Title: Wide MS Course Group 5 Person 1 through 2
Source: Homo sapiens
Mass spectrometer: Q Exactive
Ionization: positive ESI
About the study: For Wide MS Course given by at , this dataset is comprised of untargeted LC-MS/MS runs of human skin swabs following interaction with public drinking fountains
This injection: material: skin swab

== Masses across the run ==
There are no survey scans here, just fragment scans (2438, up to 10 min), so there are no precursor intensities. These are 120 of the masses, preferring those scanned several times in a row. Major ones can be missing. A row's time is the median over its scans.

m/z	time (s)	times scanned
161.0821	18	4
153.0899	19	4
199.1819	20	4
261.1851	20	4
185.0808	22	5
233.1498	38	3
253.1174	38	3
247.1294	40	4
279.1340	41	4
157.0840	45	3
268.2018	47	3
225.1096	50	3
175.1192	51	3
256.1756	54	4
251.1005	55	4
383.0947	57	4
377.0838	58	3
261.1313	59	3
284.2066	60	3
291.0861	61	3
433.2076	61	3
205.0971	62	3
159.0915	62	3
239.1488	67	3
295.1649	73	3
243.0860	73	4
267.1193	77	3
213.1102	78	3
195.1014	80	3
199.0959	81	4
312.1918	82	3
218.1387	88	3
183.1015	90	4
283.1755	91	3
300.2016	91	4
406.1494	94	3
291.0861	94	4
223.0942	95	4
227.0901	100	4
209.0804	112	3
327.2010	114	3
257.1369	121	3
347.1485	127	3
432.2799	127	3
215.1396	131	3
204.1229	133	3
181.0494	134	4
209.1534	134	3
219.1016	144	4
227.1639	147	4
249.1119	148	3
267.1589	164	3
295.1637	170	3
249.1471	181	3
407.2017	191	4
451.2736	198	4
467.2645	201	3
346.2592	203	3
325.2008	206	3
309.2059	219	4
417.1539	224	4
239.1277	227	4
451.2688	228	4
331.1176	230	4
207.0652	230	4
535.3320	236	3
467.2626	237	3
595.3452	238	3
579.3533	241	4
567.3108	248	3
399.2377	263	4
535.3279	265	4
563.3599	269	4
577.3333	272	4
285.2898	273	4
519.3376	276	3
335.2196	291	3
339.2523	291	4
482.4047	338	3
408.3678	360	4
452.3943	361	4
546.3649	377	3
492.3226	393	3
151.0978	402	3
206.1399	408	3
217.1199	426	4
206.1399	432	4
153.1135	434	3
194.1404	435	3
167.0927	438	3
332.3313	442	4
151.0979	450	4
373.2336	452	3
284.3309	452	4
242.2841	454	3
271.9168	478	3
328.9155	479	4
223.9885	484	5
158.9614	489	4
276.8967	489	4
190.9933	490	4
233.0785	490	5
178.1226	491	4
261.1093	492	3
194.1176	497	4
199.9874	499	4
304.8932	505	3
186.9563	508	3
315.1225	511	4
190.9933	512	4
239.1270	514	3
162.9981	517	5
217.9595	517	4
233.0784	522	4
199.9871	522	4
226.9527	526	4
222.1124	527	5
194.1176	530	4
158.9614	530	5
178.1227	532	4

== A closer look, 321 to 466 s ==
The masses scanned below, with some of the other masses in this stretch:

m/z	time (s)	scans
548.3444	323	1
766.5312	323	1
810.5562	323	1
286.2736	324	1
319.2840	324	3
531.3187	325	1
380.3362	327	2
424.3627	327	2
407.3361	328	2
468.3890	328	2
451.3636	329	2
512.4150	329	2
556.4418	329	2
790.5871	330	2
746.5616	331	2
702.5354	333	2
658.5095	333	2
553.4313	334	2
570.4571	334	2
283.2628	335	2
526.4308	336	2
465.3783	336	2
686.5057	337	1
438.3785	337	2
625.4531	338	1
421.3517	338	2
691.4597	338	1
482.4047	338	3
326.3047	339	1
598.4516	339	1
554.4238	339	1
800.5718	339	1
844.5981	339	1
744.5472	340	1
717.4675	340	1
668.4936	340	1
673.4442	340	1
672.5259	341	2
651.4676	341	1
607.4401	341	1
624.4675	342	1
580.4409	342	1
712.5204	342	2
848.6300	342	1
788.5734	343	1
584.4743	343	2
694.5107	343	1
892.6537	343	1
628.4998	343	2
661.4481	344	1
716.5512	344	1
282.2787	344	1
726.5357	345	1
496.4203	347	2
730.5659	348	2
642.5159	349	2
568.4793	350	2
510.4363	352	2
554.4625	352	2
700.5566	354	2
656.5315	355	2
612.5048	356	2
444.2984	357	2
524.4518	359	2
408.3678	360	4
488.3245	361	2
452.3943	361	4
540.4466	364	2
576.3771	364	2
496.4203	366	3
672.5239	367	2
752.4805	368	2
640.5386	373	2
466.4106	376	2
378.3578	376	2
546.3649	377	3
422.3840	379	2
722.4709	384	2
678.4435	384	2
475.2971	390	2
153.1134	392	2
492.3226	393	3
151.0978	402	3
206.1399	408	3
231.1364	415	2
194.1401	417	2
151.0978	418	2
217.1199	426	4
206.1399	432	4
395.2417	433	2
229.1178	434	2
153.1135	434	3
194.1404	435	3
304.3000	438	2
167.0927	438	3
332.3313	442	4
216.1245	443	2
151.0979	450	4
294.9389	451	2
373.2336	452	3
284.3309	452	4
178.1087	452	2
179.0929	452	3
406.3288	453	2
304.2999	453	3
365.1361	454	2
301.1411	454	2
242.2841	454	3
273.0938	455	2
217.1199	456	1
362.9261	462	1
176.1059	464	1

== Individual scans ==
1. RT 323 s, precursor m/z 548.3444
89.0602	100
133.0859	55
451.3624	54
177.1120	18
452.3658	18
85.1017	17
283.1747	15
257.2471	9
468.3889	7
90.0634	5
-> [M+NH4]+ of C24H50O10S; a weak lead is CCCCCCCCCCCCOCCOCCOCCOCCOCCOCCOS(=O)(=O)O or something close to it. Estimated probability 0.70.
Annotated peaks: 85.1017: C6H13+ | 89.0602: C4H9O2+ | 133.0859: C6H13O3+ | 177.1120: C8H17O4+ | 257.2471: C16H33O2+ | 283.1747: C12H27O7+ | 451.3624: C24H51O7+ (loss of H3NO3S)

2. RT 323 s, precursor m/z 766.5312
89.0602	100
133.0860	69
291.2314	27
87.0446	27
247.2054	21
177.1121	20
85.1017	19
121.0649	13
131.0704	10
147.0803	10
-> [M+NH4]+ of C39H72O13; a weak lead is CCCCCCCCCc1ccc(OCCOCCOCCOCCOCCOCCOCCOCCOCCOCCOCCOCCO)cc1 or something close to it. Estimated probability 0.52.
Annotated peaks: 85.1017: C6H13+ | 87.0446: C4H7O2+ | 89.0602: C4H9O2+ | 121.0649: C8H9O+ | 131.0704: C6H11O3+ | 133.0860: C6H13O3+ | 147.0803: C10H11O+ | 177.1121: C8H17O4+ | 247.2054: C17H27O+ | 291.2314: C19H31O2+
Possible structures for C39H72O13 [M+NH4]+ (probability): 0.33 CCCCCCCCCc1ccc(OCCOCCOCCOCCOCCOCCOCCOCCOCCOCCOCCOCCO)cc1 | 0.04 CCCCCCC(C)(C)c1ccc(OCCOCCOCCOCCOCCOCCOCCOCCOCCOCCOCCOCCO)cc1 | 0.63 other

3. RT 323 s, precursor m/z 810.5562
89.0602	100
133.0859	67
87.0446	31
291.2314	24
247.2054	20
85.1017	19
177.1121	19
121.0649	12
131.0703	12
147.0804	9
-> [M+NH4]+ of C41H76O14; a weak lead is CCCCCCCCCc1ccc(OCCOCCOCCOCCOCCOCCOCCOCCOCCOCCOCCOCCOCCO)cc1 or something close to it. Estimated probability 0.52.
Annotated peaks: 85.1017: C6H13+ | 87.0446: C4H7O2+ | 89.0602: C4H9O2+ | 121.0649: C8H9O+ | 131.0703: C6H11O3+ | 133.0859: C6H13O3+ | 147.0804: C10H11O+ | 177.1121: C8H17O4+ | 247.2054: C17H27O+ | 291.2314: C19H31O2+
Possible structures for C41H76O14 [M+NH4]+ (probability): 0.23 CCCCCCCCCc1ccc(OCCOCCOCCOCCOCCOCCOCCOCCOCCOCCOCCOCCOCCO)cc1 | 0.05 CCCCCCC(C)(C)c1ccc(OCCOCCOCCOCCOCCOCCOCCOCCOCCOCCOCCOCCOCCO)cc1 | 0.05 CCC(C)CCC(CC)c1ccc(OCCOCCOCCOCCOCCOCCOCCOCCOCCOCCOCCOCCOCCO)cc1 | 0.03 CCCCCC(C)(CC)c1ccc(OCCOCCOCCOCCOCCOCCOCCOCCOCCOCCOCCOCCOCCO)cc1 | 0.64 other

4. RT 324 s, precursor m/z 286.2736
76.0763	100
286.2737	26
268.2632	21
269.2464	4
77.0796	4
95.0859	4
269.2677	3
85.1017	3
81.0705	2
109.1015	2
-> [M+H]+ of C17H35NO2; a weak lead is N-(2-hydroxypropyl)tetradecanamide, CCCCCCCCCCCCCC(=O)NCC(C)O or something close to it. Estimated probability 0.63. Likely class: Fatty Acyls.
Annotated peaks: 76.0763: C3H10NO+ | 268.2632: C17H34NO+ (loss of H2O) | 269.2464: C17H33O2+ (loss of NH3) | 286.2737: C17H36NO2+ (precursor)

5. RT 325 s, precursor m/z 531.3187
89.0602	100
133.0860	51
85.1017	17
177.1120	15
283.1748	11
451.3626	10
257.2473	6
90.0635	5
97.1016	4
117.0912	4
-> Appears at about the same time as scan 1, and together they fit one molecule, C24H50O10S, as [M+NH4]+ there and [M+H]+ here. [M+H]+ of C24H50O10S; a weak lead is CCCCCCCCCCCCOCCOCCOCCOCCOCCOCCOS(=O)(=O)O or something close to it. Estimated probability 0.60.
Annotated peaks: 85.1017: C6H13+ | 89.0602: C4H9O2+ | 133.0860: C6H13O3+ | 177.1120: C8H17O4+ | 257.2473: C16H33O2+ | 283.1748: C12H27O7+ | 451.3626: C24H51O7+ (loss of SO3)

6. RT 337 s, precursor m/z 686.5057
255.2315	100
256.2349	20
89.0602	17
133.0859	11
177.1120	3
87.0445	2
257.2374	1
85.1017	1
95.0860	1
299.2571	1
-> [M+NH4]+ of C34H68O12; a weak lead is CCCCCCCCCCCCCC(=O)OCCOCCOCCOCCOCCOCCOCCOCCOCCOCCO or something close to it. Estimated probability 0.63.
Annotated peaks: 89.0602: C4H9O2+ | 133.0859: C6H13O3+ | 255.2315: C16H31O2+

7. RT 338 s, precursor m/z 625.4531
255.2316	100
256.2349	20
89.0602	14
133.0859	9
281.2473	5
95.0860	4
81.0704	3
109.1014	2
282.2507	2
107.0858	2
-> [M+H]+ of C32H64O11; probably CCCCCCCCCCCCCC(=O)OCCOCCOCCOCCOCCOCCOCCOCCOCCO or a near isomer. Estimated probability 0.71.
Annotated peaks: 89.0602: C4H9O2+ | 133.0859: C6H13O3+ | 255.2316: C16H31O2+ | 281.2473: C18H33O2+

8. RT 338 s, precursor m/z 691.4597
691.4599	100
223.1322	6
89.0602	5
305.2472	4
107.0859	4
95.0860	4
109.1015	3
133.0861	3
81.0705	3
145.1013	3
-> Appears at about the same time as scan 6, and together they fit one molecule, C34H68O12, as [M+NH4]+ there and [M+Na]+ here. [M+Na]+ of C34H68O12; a weak lead is CCCCCCCCCCCCCC(=O)OCCOCCOCCOCCOCCOCCOCCOCCOCCOCCO or something close to it. Another ion of the same compound would help confirm this. Estimated probability 0.55.
Annotated peaks: 81.0705: C6H9+ | 89.0602: C4H9O2+ | 95.0860: C7H11+ | 107.0859: C8H11+ | 109.1015: C8H13+ | 133.0861: C6H13O3+ | 145.1013: C11H13+ | 223.1322: C13H19O3+ | 305.2472: C20H33O2+ | 691.4599: C34H68NaO12+ (precursor)

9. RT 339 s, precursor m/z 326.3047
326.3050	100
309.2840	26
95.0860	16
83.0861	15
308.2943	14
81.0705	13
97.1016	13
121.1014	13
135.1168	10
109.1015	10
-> Composition C20H40NO2+; not identified further. Estimated probability 1.00.
Annotated peaks: 81.0705: C6H9+ | 83.0861: C6H11+ | 95.0860: C7H11+ | 97.1016: C7H13+ | 109.1015: C8H13+ | 121.1014: C9H13+ | 135.1168: C10H15+ | 308.2943: C20H38NO+ (loss of H2O) | 326.3050: C20H40NO2+ (precursor)

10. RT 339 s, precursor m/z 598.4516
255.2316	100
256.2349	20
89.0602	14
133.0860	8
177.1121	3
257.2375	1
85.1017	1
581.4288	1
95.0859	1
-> [M+NH4]+ of C30H60O10; a weak lead is CCCCCCCCCCCCCC(=O)OCCOCCOCCOCCOCCOCCOCCOCCO or something close to it. Estimated probability 0.66. Likely class: Fatty Acyls.
Annotated peaks: 89.0602: C4H9O2+ | 133.0860: C6H13O3+ | 255.2316: C16H31O2+

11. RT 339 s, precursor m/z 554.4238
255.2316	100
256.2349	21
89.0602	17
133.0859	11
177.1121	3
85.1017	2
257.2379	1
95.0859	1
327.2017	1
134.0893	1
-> [M+NH4]+ of C28H56O9; probably CCCCCCCCCCCCCC(=O)OCCOCCOCCOCCOCCOCCOCCO or a near isomer. Estimated probability 0.74.
Annotated peaks: 89.0602: C4H9O2+ | 133.0859: C6H13O3+ | 255.2316: C16H31O2+

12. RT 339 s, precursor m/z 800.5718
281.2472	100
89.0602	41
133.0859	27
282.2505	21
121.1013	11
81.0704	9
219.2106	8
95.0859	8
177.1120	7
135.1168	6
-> Ion C40H82NO14+, likely [M+NH4]+ of C40H78O14; structure open. Estimated probability 0.87.
Annotated peaks: 81.0704: C6H9+ | 89.0602: C4H9O2+ | 95.0859: C7H11+ | 121.1013: C9H13+ | 133.0859: C6H13O3+ | 135.1168: C10H15+ | 177.1120: C8H17O4+ | 219.2106: C16H27+ | 281.2472: C18H33O2+
Possible structures for C40H78O14 [M+NH4]+ (probability): 0.13 CCCCCCC=CCCCCCCCC(=O)OCCOCCOCCOCCOCCOCCOCCOCCOCCOCCOCCOCCO (in silico) | 0.04 CCCCCCC(O)CC=CCCCCCCCC(=O)OCCOCCOCCOCCOCCOCCOCCOCCOCCOCCOCCO (in silico) | 0.83 other

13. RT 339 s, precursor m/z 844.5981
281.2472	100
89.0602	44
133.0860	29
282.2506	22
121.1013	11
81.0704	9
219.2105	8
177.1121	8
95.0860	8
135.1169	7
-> Ion formula probably C42H86NO15+. Estimated probability 0.69.
Annotated peaks: 81.0704: C6H9+ | 89.0602: C4H9O2+ | 95.0860: C7H11+ | 121.1013: C9H13+ | 133.0860: C6H13O3+ | 135.1169: C10H15+ | 177.1121: C8H17O4+ | 219.2105: C16H27+ | 281.2472: C18H33O2+
Possible structures for C42H82O15 [M+NH4]+ (probability): 0.13 CCCCCCC=CCCCCCCCC(=O)OCCOCCOCCOCCOCCOCCOCCOCCOCCOCCOCCOCCOCCO (in silico) | 0.87 other

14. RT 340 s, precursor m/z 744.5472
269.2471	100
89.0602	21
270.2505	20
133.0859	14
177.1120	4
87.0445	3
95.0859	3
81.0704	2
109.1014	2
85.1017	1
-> Ion C37H78NO13+, likely [M+NH4]+ of C37H74O13; structure open. Estimated probability 0.89.
Annotated peaks: 89.0602: C4H9O2+ | 133.0859: C6H13O3+ | 177.1120: C8H17O4+ | 269.2471: C17H33O2+
Possible structures for C37H74O13 [M+NH4]+ (probability): 0.19 CCCCCCCCCCCCCCC(=O)OCCOCCOCCOCCOCCOCCOCCOCCOCCOCCOCCO (in silico) | 0.81 other

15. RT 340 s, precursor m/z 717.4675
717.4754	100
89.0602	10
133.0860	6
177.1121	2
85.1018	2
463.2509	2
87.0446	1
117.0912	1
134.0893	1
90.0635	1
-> Fragments with one fitting formula: 117.0912 C6H13O2+, 89.0602 C4H9O2+, 87.0446 C4H7O2+, 85.1018 C6H13+. Commonly read as 89.0602 (polyethylene glycol unit), though other structures fit. No formula scored well. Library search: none.

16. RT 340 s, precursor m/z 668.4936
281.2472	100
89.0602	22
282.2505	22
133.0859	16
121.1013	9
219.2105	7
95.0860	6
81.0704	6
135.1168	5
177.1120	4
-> Ion C34H70NO11+, likely [M+NH4]+ of C34H66O11; structure open. Estimated probability 0.78.
Annotated peaks: 81.0704: C6H9+ | 89.0602: C4H9O2+ | 95.0860: C7H11+ | 121.1013: C9H13+ | 133.0859: C6H13O3+ | 135.1168: C10H15+ | 177.1120: C8H17O4+ | 219.2105: C16H27+ | 281.2472: C18H33O2+
Possible structures for C34H66O11 [M+NH4]+ (probability): 0.20 CCCCCCC=CCCCCCCCC(=O)OCCOCCOCCOCCOCCOCCOCCOCCOCCO (in silico) | 0.80 other

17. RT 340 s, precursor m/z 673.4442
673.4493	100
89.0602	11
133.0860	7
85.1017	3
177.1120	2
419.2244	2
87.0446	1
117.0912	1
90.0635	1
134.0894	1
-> Comes out with scan 16, and the two masses fit one molecule, C34H66O11, as [M+NH4]+ there and [M+Na]+ here. Without that clue: Fragments with one fitting formula: 117.0912 C6H13O2+, 89.0602 C4H9O2+, 87.0446 C4H7O2+, 85.1017 C6H13+. Commonly read as 89.0602 (polyethylene glycol unit), though other structures fit. No formula scored well. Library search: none.

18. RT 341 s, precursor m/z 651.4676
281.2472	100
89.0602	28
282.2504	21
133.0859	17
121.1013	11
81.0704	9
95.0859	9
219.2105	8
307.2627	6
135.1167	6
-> Comes out with scan 16, and together they fit one molecule, C34H66O11, as [M+NH4]+ there and [M+H]+ here. The ion is then C34H67O11+.
Annotated peaks: 81.0704: C6H9+ | 89.0602: C4H9O2+ | 95.0859: C7H11+ | 121.1013: C9H13+ | 133.0859: C6H13O3+ | 135.1167: C10H15+ | 219.2105: C16H27+ | 281.2472: C18H33O2+ | 307.2627: C20H35O2+

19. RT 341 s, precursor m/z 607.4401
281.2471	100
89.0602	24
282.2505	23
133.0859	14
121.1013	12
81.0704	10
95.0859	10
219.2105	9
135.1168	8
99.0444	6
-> Appears at about the same time as scan 7, and together they fit one molecule, C32H64O11, as [M+H]+ there and [M+H-H2O]+ here. The ion is then C32H63O10+.
Annotated peaks: 81.0704: C6H9+ | 89.0602: C4H9O2+ | 95.0859: C7H11+ | 99.0444: C5H7O2+ | 121.1013: C9H13+ | 133.0859: C6H13O3+ | 135.1168: C10H15+ | 219.2105: C16H27+ | 281.2471: C18H33O2+

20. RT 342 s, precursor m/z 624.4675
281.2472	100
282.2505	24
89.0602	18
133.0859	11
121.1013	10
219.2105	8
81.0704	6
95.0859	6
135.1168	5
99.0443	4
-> Ion C32H66NO10+, likely [M+NH4]+ of C32H62O10; structure open. Estimated probability 0.81.
Annotated peaks: 81.0704: C6H9+ | 89.0602: C4H9O2+ | 95.0859: C7H11+ | 121.1013: C9H13+ | 133.0859: C6H13O3+ | 135.1168: C10H15+ | 219.2105: C16H27+ | 281.2472: C18H33O2+
Possible structures for C32H62O10 [M+NH4]+ (probability): 0.20 CCCCCCC=CCCCCCCCC(=O)OCCOCCOCCOCCOCCOCCOCCOCCO (in silico) | 0.80 other

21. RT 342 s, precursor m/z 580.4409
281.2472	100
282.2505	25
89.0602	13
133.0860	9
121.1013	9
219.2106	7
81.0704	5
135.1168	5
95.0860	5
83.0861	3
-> Ion C30H62NO9+, likely [M+NH4]+ of C30H58O9; structure open. Estimated probability 0.87.
Annotated peaks: 81.0704: C6H9+ | 89.0602: C4H9O2+ | 95.0860: C7H11+ | 121.1013: C9H13+ | 133.0860: C6H13O3+ | 135.1168: C10H15+ | 219.2106: C16H27+ | 281.2472: C18H33O2+
Possible structures for C30H58O9 [M+NH4]+ (probability): 0.20 CCCCCCC=CCCCCCCCC(=O)OCCOCCOCCOCCOCCOCCOCCO (in silico) | 0.80 other

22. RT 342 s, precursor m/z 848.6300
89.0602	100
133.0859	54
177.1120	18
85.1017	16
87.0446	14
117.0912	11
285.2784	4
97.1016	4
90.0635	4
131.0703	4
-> Ion C42H90NO15+, likely [M+NH4]+ of C42H86O15; structure open. Estimated probability 0.78. Likely class: Organooxygen compounds.
Annotated peaks: 85.1017: C6H13+ | 87.0446: C4H7O2+ | 89.0602: C4H9O2+ | 97.1016: C7H13+ | 117.0912: C6H13O2+ | 131.0703: C6H11O3+ | 133.0859: C6H13O3+ | 177.1120: C8H17O4+ | 285.2784: C18H37O2+
Possible structures for C42H86O15 [M+NH4]+ (probability): 0.47 CCCCCCCCCCCCCCOCCOCCOCCOCCOCCOCCOCCOCCOCCOCCOCCOCCOCCOCCO | 0.53 other

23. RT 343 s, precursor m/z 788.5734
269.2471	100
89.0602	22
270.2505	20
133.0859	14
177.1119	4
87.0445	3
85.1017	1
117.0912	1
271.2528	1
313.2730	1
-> Ion formula probably C39H82NO14+. Estimated probability 0.51.
Annotated peaks: 89.0602: C4H9O2+ | 133.0859: C6H13O3+ | 177.1119: C8H17O4+ | 269.2471: C17H33O2+
Possible structures for C39H78O14 [M+NH4]+ (probability): 0.47 CCCCCCCCCCCCCCC(=O)OCCOCCOCCOCCOCCOCCOCCOCCOCCOCCOCCOCCO | 0.53 other

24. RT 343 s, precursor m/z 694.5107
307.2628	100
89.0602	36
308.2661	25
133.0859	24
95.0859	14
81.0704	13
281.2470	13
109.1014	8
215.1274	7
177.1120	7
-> Ion C36H72NO11+, likely [M+NH4]+ of C36H68O11; structure open. Estimated probability 0.90.
Annotated peaks: 81.0704: C6H9+ | 89.0602: C4H9O2+ | 95.0859: C7H11+ | 109.1014: C8H13+ | 133.0859: C6H13O3+ | 177.1120: C8H17O4+ | 215.1274: C11H19O4+ | 281.2470: C18H33O2+ | 307.2628: C20H35O2+
Possible structures for C36H68O11 [M+NH4]+ (probability): 0.22 CCCCCC=CCC=CCCCCCCCC(=O)OCCOCCOCCOCCOCCOCCOCCOCCOCCO (in silico) | 0.78 other

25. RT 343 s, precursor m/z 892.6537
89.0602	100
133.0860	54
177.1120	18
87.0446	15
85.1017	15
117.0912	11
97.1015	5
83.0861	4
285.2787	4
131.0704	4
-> [M+NH4]+ of C44H90O16; a weak lead is CCCCCCCCCCCCCCOCCOCCOCCOCCOCCOCCOCCOCCOCCOCCOCCOCCOCCOCCOCCO or something close to it. Estimated probability 0.52.
Annotated peaks: 83.0861: C6H11+ | 85.1017: C6H13+ | 87.0446: C4H7O2+ | 89.0602: C4H9O2+ | 97.1015: C7H13+ | 117.0912: C6H13O2+ | 131.0704: C6H11O3+ | 133.0860: C6H13O3+ | 177.1120: C8H17O4+ | 285.2787: C18H37O2+
Possible structures for C44H90O16 [M+NH4]+ (probability): 0.33 CCCCCCCCCCCCCCOCCOCCOCCOCCOCCOCCOCCOCCOCCOCCOCCOCCOCCOCCOCCO | 0.67 other

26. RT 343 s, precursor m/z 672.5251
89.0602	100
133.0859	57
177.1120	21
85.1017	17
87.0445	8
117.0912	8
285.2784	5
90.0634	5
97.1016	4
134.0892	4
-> Ion C34H74NO11+, likely [M+NH4]+ of C34H70O11; structure open. Estimated probability 0.89.
Annotated peaks: 85.1017: C6H13+ | 87.0445: C4H7O2+ | 89.0602: C4H9O2+ | 97.1016: C7H13+ | 117.0912: C6H13O2+ | 133.0859: C6H13O3+ | 177.1120: C8H17O4+ | 285.2784: C18H37O2+
Possible structures for C34H70O11 [M+NH4]+ (probability): 0.28 CCCCCCCCCCCCCCOCCOCCOCCOCCOCCOCCOCCOCCOCCOCCO | 0.05 CCCCCCCCCCCCC(C)OCCOCCOCCOCCOCCOCCOCCOCCOCCOCCO (in silico) | 0.67 other

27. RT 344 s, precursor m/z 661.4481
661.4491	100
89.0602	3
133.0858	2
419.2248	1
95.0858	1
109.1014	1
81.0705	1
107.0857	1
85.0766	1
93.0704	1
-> Ion C33H66NaO11+, likely [M+Na]+ of C33H66O11; structure open. Another ion of the same compound would help confirm this. Estimated probability 0.84.
Annotated peaks: 81.0705: C6H9+ | 89.0602: C4H9O2+ | 93.0704: C7H9+ | 95.0858: C7H11+ | 107.0857: C8H11+ | 109.1014: C8H13+ | 133.0858: C6H13O3+ | 419.2248: C18H36NaO9+ | 661.4491: C33H66NaO11+ (precursor)

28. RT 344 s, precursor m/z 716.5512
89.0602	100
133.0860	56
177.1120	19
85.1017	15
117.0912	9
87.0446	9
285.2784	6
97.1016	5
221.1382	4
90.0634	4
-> Ion C36H78NO12+, likely [M+NH4]+ of C36H74O12; structure open. Estimated probability 0.74.
Annotated peaks: 85.1017: C6H13+ | 87.0446: C4H7O2+ | 89.0602: C4H9O2+ | 97.1016: C7H13+ | 117.0912: C6H13O2+ | 133.0860: C6H13O3+ | 177.1120: C8H17O4+ | 221.1382: C10H21O5+ | 285.2784: C18H37O2+
Possible structures for C36H74O12 [M+NH4]+ (probability): 0.46 CCCCCCCCCCCCCCOCCOCCOCCOCCOCCOCCOCCOCCOCCOCCOCCO | 0.54 other

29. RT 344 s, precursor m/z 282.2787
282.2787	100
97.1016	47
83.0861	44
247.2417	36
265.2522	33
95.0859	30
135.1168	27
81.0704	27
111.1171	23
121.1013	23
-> A weak lead: FA 18:1 amide, C18H35NO, [M+H]+. Estimated probability 0.52.
Annotated peaks: 81.0704: C6H9+ | 83.0861: C6H11+ | 95.0859: C7H11+ | 97.1016: C7H13+ | 111.1171: C8H15+ | 121.1013: C9H13+ | 135.1168: C10H15+ | 247.2417: C18H31+ (loss of H2O + NH3) | 265.2522: C18H33O+ (loss of NH3) | 282.2787: C18H36NO+ (precursor)

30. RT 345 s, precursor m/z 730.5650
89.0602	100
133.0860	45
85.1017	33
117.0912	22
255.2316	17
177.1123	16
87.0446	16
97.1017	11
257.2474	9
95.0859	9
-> [M+NH4]+ of C37H76O12; a weak lead is CCCCCCCCCCCCCCCOCCOCCOCCOCCOCCOCCOCCOCCOCCOCCOCCO or something close to it. Estimated probability 0.51.
Annotated peaks: 85.1017: C6H13+ | 87.0446: C4H7O2+ | 89.0602: C4H9O2+ | 95.0859: C7H11+ | 97.1017: C7H13+ | 117.0912: C6H13O2+ | 133.0860: C6H13O3+ | 177.1123: C8H17O4+ | 255.2316: C16H31O2+ | 257.2474: C16H33O2+
Possible structures for C37H76O12 [M+NH4]+ (probability): 0.41 CCCCCCCCCCCCCCCOCCOCCOCCOCCOCCOCCOCCOCCOCCOCCOCCO | 0.59 other

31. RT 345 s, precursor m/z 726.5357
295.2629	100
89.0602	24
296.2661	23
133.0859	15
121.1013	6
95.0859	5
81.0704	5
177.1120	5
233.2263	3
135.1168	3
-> Fragments with one fitting formula: 121.1013 C9H13+, 95.0859 C7H11+, 89.0602 C4H9O2+. Commonly read as 89.0602 (polyethylene glycol unit), though other structures fit. No formula scored well. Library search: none.

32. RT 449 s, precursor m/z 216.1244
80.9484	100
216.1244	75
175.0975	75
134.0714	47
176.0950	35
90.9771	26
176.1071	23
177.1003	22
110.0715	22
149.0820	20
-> Ion formula probably C11H14N5+. The call may need more than this one scan. Estimated probability 0.80.
Annotated peaks: 110.0715: C5H8N3+ | 134.0714: C7H8N3+ (loss of C4H6N2) | 149.0820: C7H9N4+ (loss of C4H5N) | 175.0975: C9H11N4+ (loss of C2H3N) | 177.1003: C8H11N5+• | 216.1244: C11H14N5+ (precursor)

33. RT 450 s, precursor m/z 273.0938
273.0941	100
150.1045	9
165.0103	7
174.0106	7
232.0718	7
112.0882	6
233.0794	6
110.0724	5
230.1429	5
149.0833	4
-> No formula scored well. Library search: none.

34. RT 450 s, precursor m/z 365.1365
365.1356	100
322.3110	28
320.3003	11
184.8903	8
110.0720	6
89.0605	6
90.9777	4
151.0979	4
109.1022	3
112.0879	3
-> Fragments with one fitting formula: 89.0605 C4H9O2+. Commonly read as 89.0605 (polyethylene glycol unit), though other structures fit. No formula scored well. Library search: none.

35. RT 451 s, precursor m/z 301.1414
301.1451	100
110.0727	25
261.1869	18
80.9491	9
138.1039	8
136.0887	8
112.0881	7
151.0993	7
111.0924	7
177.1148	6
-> Fragments with one fitting formula: 111.0924 C6H11N2+. No formula scored well. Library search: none.

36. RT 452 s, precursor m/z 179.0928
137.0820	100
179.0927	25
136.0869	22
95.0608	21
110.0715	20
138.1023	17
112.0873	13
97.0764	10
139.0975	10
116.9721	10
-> Ion C8H11N4O+, likely [M+H]+ of C8H10N4O; structure open. Estimated probability 0.83.
Annotated peaks: 95.0608: C5H7N2+ (loss of C3H4N2O) | 97.0764: C5H9N2+ (loss of C3H2N2O) | 110.0715: C5H8N3+ (loss of C3H3NO) | 112.0873: C5H10N3+ (loss of C3HNO) | 136.0869: C7H10N3+ (loss of HNCO) | 137.0820: C6H9N4+ (loss of C2H2O) | 179.0927: C8H11N4O+ (precursor)

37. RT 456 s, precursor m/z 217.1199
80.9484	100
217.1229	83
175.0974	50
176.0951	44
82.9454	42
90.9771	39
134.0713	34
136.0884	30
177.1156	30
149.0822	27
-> No formula scored well. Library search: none.

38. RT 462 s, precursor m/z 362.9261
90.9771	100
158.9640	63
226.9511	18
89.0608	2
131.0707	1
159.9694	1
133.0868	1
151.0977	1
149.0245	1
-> Reads as salt cluster ion. Estimated probability 0.94.

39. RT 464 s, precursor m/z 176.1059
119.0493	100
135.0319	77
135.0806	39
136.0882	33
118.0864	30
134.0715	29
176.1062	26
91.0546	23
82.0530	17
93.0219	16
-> Ion formula probably C11H14NO+. Estimated probability 0.77.
Annotated peaks: 91.0546: C7H7+ (loss of C4H7NO) | 93.0219: C5H3NO+• | 119.0493: C8H7O+ (loss of C3H7N) | 135.0806: C9H11O+ (loss of C2H3N) | 136.0882: C9H12O+• | 176.1062: C11H14NO+ (precursor)

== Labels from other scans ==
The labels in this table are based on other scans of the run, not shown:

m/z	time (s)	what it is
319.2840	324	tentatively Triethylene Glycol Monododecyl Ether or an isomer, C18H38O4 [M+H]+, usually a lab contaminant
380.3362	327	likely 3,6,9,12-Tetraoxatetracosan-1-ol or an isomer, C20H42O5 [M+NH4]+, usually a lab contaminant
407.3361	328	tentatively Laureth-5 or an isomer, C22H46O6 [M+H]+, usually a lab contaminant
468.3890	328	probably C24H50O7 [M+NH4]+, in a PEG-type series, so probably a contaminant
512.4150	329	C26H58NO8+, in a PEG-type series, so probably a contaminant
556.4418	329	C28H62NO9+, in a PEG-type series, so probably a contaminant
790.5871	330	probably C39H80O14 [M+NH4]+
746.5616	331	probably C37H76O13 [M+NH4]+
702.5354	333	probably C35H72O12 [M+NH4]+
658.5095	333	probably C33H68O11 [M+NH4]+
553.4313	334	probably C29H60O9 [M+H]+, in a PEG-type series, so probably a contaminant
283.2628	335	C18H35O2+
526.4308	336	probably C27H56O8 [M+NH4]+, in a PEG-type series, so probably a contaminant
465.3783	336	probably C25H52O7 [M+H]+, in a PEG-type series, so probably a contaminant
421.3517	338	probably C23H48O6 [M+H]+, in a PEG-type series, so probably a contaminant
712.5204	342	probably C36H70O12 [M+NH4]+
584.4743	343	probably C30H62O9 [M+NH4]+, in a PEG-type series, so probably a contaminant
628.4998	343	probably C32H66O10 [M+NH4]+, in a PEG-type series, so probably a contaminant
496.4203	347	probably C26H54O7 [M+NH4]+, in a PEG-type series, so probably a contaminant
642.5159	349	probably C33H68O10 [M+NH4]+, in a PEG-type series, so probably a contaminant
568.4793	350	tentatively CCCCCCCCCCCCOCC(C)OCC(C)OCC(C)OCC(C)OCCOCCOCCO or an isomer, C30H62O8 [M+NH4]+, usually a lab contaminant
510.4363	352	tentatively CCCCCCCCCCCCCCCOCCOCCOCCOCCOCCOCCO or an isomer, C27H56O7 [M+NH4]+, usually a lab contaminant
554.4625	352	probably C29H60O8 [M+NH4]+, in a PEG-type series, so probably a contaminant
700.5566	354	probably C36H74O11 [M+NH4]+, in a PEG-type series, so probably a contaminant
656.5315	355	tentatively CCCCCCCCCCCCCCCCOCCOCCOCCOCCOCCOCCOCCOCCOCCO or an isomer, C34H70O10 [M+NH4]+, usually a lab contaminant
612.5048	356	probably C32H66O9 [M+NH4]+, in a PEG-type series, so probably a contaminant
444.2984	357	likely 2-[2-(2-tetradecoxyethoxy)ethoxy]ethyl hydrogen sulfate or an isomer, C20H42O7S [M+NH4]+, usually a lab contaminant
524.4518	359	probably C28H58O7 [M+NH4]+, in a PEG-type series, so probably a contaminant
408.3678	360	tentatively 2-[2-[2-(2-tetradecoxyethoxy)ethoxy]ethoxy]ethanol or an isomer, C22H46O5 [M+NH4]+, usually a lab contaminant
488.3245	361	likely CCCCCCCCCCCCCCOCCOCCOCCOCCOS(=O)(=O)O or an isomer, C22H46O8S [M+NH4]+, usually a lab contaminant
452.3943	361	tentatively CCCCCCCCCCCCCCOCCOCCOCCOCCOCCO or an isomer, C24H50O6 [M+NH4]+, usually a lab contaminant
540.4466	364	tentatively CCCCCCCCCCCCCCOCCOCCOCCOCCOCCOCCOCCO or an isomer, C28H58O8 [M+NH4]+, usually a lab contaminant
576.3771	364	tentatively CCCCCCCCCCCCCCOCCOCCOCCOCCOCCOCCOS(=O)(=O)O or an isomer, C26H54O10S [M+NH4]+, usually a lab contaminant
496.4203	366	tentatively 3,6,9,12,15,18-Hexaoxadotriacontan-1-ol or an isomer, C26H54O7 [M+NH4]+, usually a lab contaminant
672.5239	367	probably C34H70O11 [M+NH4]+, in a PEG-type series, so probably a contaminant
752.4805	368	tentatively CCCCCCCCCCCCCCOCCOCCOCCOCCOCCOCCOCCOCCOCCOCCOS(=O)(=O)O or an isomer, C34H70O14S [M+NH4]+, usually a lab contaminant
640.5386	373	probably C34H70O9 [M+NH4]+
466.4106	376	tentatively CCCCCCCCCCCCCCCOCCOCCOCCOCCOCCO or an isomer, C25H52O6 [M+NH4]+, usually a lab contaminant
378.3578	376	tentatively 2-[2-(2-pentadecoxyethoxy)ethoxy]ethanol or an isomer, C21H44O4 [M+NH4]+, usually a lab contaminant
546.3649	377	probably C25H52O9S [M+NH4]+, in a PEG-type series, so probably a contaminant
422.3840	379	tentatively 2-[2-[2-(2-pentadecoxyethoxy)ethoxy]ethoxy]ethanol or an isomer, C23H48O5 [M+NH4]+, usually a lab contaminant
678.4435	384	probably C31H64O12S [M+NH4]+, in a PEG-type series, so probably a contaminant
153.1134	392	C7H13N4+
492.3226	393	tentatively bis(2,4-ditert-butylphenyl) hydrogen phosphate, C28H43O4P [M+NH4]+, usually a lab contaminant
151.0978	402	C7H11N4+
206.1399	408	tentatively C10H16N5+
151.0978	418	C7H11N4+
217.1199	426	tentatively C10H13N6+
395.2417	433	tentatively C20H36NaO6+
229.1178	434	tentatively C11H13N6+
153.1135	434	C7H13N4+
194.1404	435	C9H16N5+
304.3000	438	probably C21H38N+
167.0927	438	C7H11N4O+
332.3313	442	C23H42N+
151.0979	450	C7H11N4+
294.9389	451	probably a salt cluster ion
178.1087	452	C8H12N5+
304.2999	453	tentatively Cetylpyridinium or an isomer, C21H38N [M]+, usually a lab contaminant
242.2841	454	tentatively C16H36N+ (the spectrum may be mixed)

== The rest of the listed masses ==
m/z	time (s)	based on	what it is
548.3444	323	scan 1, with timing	probably [M+NH4]+ of the molecule that gives 531.3187 (tentatively CCCCCCCCCCCCOCCOCCOCCOCCOCCOCCOS(=O)(=O)O or an isomer), usually a lab contaminant
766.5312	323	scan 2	tentatively CCCCCCCCCc1ccc(OCCOCCOCCOCCOCCOCCOCCOCCOCCOCCOCCOCCO)cc1 or an isomer, C39H72O13 [M+NH4]+, usually a lab contaminant
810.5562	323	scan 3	tentatively CCCCCCCCCc1ccc(OCCOCCOCCOCCOCCOCCOCCOCCOCCOCCOCCOCCOCCO)cc1 or an isomer, C41H76O14 [M+NH4]+, usually a lab contaminant
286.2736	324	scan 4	tentatively N-(2-hydroxypropyl)tetradecanamide or an isomer, C17H35NO2 [M+H]+, usually a lab contaminant
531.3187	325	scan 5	tentatively CCCCCCCCCCCCOCCOCCOCCOCCOCCOCCOS(=O)(=O)O or an isomer, C24H50O10S [M+H]+, usually a lab contaminant
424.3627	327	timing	probably [M+NH4]+ of the molecule that gives 407.3361 (tentatively Laureth-5 or an isomer), usually a lab contaminant
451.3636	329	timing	probably [M+H]+ of the molecule that gives 468.3890 (C24H50O7), in a PEG-type series, so probably a contaminant
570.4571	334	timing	probably [M+NH4]+ of the molecule that gives 553.4313 (C29H60O9), in a PEG-type series, so probably a contaminant
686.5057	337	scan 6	tentatively CCCCCCCCCCCCCC(=O)OCCOCCOCCOCCOCCOCCOCCOCCOCCOCCO or an isomer, C34H68O12 [M+NH4]+, usually a lab contaminant
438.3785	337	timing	probably [M+NH4]+ of the molecule that gives 421.3517 (C23H48O6), in a PEG-type series, so probably a contaminant
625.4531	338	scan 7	likely CCCCCCCCCCCCCC(=O)OCCOCCOCCOCCOCCOCCOCCOCCOCCO or an isomer, C32H64O11 [M+H]+, usually a lab contaminant
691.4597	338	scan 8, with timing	probably [M+Na]+ of the molecule that gives 686.5057 (C34H68O12), usually a lab contaminant
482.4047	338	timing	probably [M+NH4]+ of the molecule that gives 465.3783 (C25H52O7), in a PEG-type series, so probably a contaminant
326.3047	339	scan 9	C20H40NO2+
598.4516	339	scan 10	tentatively CCCCCCCCCCCCCC(=O)OCCOCCOCCOCCOCCOCCOCCOCCO or an isomer, C30H60O10 [M+NH4]+, usually a lab contaminant
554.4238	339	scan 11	likely CCCCCCCCCCCCCC(=O)OCCOCCOCCOCCOCCOCCOCCO or an isomer, C28H56O9 [M+NH4]+, usually a lab contaminant
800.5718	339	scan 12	probably C40H78O14 [M+NH4]+
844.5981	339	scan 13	tentatively C42H86NO15+
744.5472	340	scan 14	probably C37H74O13 [M+NH4]+
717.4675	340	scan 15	unknown
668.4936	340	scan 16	probably C34H66O11 [M+NH4]+
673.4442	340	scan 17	unknown
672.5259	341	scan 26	probably C34H70O11 [M+NH4]+, in a PEG-type series, so probably a contaminant
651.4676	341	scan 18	tentatively C34H67O11+
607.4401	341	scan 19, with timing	probably [M+H-H2O]+ of the molecule that gives 625.4531 (C32H64O11), usually a lab contaminant
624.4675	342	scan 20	probably C32H62O10 [M+NH4]+
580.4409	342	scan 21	probably C30H58O9 [M+NH4]+
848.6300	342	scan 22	probably C42H86O15 [M+NH4]+, in a PEG-type series, so probably a contaminant
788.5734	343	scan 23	tentatively C39H82NO14+
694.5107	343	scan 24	probably C36H68O11 [M+NH4]+
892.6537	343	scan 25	tentatively CCCCCCCCCCCCCCOCCOCCOCCOCCOCCOCCOCCOCCOCCOCCOCCOCCOCCOCCOCCO or an isomer, C44H90O16 [M+NH4]+, usually a lab contaminant
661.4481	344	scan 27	probably C33H66O11 [M+Na]+
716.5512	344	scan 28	probably C36H74O12 [M+NH4]+, in a PEG-type series, so probably a contaminant
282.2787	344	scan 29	tentatively FA 18:1 amide, C18H35NO [M+H]+, usually a lab contaminant
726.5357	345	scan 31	unknown
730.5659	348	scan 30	tentatively CCCCCCCCCCCCCCCOCCOCCOCCOCCOCCOCCOCCOCCOCCOCCOCCO or an isomer, C37H76O12 [M+NH4]+, usually a lab contaminant
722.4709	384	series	likely an ethoxylated polymer, one of a series with steps of C2H4O
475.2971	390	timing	probably [M+H]+ of the molecule that gives 492.3226 (C28H43O4P), usually a lab contaminant
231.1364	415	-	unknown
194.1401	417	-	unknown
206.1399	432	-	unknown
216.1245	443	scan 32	tentatively C11H14N5+
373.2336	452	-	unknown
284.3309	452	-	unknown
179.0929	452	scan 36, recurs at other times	probably C8H10N4O [M+H]+ (perhaps background, or a peak's tail)
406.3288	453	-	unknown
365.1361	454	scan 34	unknown
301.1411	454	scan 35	unknown
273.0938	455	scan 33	unknown
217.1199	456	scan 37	unknown
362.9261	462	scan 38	probably a salt cluster ion
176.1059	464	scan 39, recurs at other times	tentatively C11H14NO+ (perhaps background, or a peak's tail)

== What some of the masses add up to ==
- At 325 s, 2 masses probably come from one molecule, tentatively CCCCCCCCCCCCOCCOCCOCCOCCOCCOCCOS(=O)(=O)O or an isomer (C24H50O10S), usually a lab contaminant: 531.3187 [M+H]+ and 548.3444 [M+NH4]+.
- At 328 s, 2 masses probably come from one molecule, tentatively Laureth-5 or an isomer (C22H46O6), usually a lab contaminant: 407.3361 [M+H]+ and 424.3627 [M+NH4]+.
- At 328 s, 2 masses probably come from one molecule, C24H50O7, in a PEG-type series, so probably a contaminant: 468.3890 [M+NH4]+ and 451.3636 [M+H]+.
- At 334 s, 2 masses probably come from one molecule, C29H60O9, in a PEG-type series, so probably a contaminant: 553.4313 [M+H]+ and 570.4571 [M+NH4]+.
- At 336 s, 2 masses probably come from one molecule, C25H52O7, in a PEG-type series, so probably a contaminant: 465.3783 [M+H]+ and 482.4047 [M+NH4]+.
- At 337 s, 2 masses probably come from one molecule, tentatively CCCCCCCCCCCCCC(=O)OCCOCCOCCOCCOCCOCCOCCOCCOCCOCCO or an isomer (C34H68O12), usually a lab contaminant: 686.5057 [M+NH4]+ and 691.4597 [M+Na]+.
- At 338 s, 2 masses probably come from one molecule, likely CCCCCCCCCCCCCC(=O)OCCOCCOCCOCCOCCOCCOCCOCCOCCO or an isomer (C32H64O11), usually a lab contaminant: 625.4531 [M+H]+ and 607.4401 [M+H-H2O]+.
- At 338 s, 2 masses probably come from one molecule, C23H48O6, in a PEG-type series, so probably a contaminant: 421.3517 [M+H]+ and 438.3785 [M+NH4]+.
- At 393 s, 2 masses probably come from one molecule, tentatively bis(2,4-ditert-butylphenyl) hydrogen phosphate (C28H43O4P), usually a lab contaminant: 492.3226 [M+NH4]+ and 475.2971 [M+H]+.